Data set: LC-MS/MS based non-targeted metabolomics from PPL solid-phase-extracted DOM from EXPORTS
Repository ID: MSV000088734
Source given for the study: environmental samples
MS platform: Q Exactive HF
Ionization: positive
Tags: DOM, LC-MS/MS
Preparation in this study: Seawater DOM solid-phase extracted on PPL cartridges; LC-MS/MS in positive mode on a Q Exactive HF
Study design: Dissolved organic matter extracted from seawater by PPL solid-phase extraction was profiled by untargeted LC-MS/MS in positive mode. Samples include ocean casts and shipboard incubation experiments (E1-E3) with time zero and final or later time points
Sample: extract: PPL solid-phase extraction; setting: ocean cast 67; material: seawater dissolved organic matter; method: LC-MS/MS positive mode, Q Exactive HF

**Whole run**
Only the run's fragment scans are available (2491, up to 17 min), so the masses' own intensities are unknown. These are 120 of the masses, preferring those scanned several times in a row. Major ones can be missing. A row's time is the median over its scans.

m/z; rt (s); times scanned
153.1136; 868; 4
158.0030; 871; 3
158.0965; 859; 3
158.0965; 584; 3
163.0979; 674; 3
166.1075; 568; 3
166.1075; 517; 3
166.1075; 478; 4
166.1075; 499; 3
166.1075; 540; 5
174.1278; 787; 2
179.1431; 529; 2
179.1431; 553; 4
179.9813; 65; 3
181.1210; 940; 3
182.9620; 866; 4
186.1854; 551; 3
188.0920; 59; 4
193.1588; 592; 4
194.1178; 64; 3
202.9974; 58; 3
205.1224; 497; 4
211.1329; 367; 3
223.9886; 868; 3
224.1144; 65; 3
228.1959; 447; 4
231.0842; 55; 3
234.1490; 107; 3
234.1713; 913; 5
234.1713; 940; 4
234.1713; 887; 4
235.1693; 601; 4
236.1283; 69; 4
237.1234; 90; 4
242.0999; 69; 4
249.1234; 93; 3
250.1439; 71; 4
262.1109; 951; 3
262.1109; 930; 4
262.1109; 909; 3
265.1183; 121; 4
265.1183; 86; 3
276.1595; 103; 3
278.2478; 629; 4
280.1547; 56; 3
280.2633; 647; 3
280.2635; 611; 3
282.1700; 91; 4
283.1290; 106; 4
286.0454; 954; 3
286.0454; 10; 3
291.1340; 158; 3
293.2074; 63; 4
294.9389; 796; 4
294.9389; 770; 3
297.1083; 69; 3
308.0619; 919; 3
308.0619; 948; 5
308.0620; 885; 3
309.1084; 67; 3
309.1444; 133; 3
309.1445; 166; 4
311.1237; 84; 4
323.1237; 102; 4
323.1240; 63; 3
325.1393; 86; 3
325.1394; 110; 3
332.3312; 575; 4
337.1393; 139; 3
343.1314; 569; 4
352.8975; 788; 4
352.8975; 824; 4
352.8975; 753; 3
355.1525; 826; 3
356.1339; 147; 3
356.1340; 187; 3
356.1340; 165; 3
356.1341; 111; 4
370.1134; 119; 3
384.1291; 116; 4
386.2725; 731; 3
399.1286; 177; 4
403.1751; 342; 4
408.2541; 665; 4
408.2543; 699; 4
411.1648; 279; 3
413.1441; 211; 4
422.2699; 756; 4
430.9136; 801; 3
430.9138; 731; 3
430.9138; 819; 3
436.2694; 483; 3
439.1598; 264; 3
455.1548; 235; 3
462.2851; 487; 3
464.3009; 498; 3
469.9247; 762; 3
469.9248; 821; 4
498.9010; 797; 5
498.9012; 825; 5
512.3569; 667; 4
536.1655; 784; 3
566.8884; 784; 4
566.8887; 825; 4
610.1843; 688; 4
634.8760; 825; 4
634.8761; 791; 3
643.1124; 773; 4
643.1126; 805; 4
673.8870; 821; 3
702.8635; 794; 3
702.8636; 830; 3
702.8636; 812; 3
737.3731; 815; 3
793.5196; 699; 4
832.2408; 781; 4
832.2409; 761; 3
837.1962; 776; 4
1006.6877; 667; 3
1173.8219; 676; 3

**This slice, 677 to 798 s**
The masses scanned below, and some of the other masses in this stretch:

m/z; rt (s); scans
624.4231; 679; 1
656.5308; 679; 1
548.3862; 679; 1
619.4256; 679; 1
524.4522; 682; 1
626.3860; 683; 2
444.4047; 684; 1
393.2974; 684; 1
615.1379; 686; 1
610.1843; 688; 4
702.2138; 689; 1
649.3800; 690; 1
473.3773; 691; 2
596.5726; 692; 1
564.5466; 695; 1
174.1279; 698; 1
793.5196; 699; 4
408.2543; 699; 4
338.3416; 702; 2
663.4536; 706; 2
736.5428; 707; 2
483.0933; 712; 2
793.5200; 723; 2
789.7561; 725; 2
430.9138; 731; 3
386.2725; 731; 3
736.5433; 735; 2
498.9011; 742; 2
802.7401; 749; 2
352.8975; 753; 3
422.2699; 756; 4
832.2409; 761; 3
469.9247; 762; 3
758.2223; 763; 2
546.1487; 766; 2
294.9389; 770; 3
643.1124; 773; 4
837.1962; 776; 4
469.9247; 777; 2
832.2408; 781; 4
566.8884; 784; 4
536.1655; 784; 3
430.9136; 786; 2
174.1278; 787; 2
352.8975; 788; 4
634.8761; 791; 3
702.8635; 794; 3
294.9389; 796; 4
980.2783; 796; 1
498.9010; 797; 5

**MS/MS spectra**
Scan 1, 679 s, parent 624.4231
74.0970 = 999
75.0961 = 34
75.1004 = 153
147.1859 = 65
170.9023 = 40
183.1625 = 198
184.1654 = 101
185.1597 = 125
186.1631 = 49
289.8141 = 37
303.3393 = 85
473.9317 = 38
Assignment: By mass alone: 74.0970 C4H12N+. Tentative formulas, best first: C31H63NO9P+, score 0.10.

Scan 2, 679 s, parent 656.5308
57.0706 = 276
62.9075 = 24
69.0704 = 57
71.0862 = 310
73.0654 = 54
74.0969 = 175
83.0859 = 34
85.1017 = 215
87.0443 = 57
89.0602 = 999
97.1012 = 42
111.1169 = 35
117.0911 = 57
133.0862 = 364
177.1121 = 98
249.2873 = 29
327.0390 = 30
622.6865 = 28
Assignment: Assigned product ions: 71.0862 C5H11+, 57.0706 C4H9+. Likely CCCCCCCCCCCCCCCCOCCOCCOCCOCCOCCOCCOCCOCCOCCO or a close isomer (C34H70O10, [M+NH4]+). Class: Organooxygen compounds.

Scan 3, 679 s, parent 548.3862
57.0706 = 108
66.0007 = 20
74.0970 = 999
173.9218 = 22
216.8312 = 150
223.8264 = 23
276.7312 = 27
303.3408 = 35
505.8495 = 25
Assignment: By mass alone: 74.0970 C4H12N+. Tentative formulas, best first: C32H55NO4P+, score 0.13.

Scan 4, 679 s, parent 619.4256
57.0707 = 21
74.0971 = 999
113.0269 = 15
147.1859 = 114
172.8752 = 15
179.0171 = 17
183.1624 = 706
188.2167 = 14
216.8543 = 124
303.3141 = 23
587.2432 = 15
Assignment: By mass alone: 74.0971 C4H12N+. Tentative formulas, best first: C42H55N2O2+, score 0.42.

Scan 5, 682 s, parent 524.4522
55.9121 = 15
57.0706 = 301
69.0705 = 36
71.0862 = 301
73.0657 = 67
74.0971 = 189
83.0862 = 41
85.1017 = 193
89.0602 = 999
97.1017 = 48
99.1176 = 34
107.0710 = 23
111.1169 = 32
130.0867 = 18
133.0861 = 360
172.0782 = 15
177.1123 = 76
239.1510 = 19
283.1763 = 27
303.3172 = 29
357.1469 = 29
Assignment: Tentatively CCCCCCCCCCCCCCCCOCCOCCOCCOCCOCCOCCO or a related isomer (C28H58O7, [M+NH4]+). Class: Organooxygen compounds.

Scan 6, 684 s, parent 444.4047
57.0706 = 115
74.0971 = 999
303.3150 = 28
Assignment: Best ion formula, uncertain: C26H54NO4+. This scan alone may not settle the call.

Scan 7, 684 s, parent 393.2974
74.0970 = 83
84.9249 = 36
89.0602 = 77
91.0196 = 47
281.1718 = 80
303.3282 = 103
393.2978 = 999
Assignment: The ion is C22H42NaO4+. Another ion of the same compound would help confirm this.

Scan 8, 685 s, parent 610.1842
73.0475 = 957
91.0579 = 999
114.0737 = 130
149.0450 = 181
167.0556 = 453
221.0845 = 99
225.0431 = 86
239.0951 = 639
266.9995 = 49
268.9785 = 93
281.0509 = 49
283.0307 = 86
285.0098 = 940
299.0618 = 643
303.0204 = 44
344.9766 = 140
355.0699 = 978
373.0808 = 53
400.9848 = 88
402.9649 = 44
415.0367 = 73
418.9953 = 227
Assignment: Likely siloxane background ion.

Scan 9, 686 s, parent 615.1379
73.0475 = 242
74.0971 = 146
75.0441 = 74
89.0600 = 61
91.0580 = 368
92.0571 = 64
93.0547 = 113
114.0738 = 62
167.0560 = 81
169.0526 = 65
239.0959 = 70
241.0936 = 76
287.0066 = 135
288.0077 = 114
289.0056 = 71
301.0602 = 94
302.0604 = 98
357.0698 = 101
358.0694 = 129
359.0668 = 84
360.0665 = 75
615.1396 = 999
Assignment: By mass alone: 93.0547 C3H9O3+, 89.0600 C4H9O2+, 75.0441 C3H7O2+, 74.0971 C4H12N+. Commonly read as 89.0600 (polyethylene glycol unit), though other structures fit.

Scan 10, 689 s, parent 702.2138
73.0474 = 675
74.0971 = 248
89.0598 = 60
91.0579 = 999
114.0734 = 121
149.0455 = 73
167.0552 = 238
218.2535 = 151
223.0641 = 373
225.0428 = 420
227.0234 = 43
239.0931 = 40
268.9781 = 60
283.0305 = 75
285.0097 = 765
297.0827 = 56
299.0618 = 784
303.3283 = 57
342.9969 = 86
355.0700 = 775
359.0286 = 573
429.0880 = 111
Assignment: Likely siloxane background ion.

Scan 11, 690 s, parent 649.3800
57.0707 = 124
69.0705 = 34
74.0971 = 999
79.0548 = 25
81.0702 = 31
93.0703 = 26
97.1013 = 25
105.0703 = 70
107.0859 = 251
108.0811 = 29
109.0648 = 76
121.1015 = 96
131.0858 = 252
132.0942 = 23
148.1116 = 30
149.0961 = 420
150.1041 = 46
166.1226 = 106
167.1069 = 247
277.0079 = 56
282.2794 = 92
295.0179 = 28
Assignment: By mass alone: 149.0961 C10H13O+, 131.0858 C10H11+, 121.1015 C9H13+, 107.0859 C8H11+, 74.0971 C4H12N+.

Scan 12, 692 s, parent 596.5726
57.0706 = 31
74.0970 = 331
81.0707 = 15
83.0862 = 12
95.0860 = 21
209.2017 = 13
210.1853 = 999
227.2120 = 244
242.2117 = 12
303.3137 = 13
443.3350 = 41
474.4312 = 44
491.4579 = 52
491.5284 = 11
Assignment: By mass alone: 74.0970 C4H12N+. Tentative formulas, best first: C36H74N3O3+, score 0.38.

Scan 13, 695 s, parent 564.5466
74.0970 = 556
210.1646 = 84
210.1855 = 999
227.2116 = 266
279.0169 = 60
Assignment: By mass alone: 74.0970 C4H12N+. Tentative formulas, best first: C35H70N3O2+, score 0.18.

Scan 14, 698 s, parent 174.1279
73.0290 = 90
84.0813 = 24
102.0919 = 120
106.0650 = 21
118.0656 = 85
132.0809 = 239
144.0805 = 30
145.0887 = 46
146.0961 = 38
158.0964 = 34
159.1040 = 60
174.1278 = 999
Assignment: Mass differences fit C2H4 to 146.0961, C3H6 to 132.0809, C4H8 to 118.0656. [M+H]+ of C12H15N, probably 2,2,4-Trimethyl-1,2-dihydroquinoline, CC1=CC(C)(C)Nc2ccccc21. Class: Quinolines and derivatives.
Candidates for C12H15N [M+H]+, with the chance of each:
- 2,2,4-Trimethyl-1,2-dihydroquinoline, CC1=CC(C)(C)Nc2ccccc21 0.76
- none of these 0.24

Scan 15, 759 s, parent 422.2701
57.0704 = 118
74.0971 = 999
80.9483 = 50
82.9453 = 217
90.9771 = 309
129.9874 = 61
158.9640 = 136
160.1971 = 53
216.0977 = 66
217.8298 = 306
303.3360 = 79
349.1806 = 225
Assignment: By mass alone: 74.0971 C4H12N+, 57.0704 C4H9+.

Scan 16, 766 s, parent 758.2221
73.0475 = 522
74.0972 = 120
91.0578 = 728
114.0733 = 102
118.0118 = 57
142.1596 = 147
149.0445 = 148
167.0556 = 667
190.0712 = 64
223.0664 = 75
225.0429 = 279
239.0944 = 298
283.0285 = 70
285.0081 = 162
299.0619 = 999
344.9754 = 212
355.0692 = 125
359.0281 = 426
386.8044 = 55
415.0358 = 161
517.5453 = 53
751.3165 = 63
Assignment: Likely siloxane background ion.

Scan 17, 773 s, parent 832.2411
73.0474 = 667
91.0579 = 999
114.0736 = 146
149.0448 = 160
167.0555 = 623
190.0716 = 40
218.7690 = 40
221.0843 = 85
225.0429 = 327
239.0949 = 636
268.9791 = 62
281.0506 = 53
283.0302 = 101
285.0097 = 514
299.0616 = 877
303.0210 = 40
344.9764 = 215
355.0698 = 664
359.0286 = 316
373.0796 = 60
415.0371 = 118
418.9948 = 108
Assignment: Likely siloxane background ion.

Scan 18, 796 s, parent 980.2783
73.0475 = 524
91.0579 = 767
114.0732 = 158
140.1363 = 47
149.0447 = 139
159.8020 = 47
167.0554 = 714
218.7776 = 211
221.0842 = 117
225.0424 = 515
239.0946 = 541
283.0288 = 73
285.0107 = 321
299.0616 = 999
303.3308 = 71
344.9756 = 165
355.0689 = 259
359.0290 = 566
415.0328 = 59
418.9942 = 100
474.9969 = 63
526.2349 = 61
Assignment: Likely siloxane background ion.

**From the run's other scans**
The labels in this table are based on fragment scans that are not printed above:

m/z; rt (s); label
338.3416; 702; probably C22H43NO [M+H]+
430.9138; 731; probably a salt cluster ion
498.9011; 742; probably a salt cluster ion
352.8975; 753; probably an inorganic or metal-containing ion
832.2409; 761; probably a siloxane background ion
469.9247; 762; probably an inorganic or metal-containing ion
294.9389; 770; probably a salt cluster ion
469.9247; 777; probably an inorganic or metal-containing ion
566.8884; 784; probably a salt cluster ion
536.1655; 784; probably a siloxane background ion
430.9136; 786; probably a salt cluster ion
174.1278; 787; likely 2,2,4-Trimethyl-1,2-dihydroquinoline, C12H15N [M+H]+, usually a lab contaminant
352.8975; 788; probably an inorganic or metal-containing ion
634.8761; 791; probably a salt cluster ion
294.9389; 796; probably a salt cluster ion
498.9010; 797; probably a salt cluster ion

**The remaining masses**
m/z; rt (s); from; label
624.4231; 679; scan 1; unlabelled
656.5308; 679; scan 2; likely CCCCCCCCCCCCCCCCOCCOCCOCCOCCOCCOCCOCCOCCOCCO or an isomer, C34H70O10 [M+NH4]+, usually a lab contaminant
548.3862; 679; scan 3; unlabelled
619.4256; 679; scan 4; unlabelled
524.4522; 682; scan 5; tentatively CCCCCCCCCCCCCCCCOCCOCCOCCOCCOCCOCCO or an isomer, C28H58O7 [M+NH4]+, usually a lab contaminant
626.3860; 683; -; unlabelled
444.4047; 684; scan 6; tentatively C26H54NO4+
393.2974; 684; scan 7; probably C22H42NaO4+
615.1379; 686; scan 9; unlabelled
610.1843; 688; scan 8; probably a siloxane background ion
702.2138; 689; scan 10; probably a siloxane background ion
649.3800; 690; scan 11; unlabelled
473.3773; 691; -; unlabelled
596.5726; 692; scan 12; unlabelled
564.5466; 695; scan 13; unlabelled
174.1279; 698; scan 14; likely 2,2,4-Trimethyl-1,2-dihydroquinoline, C12H15N [M+H]+, usually a lab contaminant
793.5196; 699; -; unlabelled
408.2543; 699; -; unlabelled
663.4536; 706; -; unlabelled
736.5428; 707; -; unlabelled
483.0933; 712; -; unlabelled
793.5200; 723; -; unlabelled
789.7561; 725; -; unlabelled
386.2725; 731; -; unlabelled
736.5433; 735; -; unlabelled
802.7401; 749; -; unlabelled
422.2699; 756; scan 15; unlabelled
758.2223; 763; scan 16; probably a siloxane background ion
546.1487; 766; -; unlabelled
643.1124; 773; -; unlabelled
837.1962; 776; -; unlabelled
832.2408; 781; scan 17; probably a siloxane background ion
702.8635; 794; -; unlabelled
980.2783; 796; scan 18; probably a siloxane background ion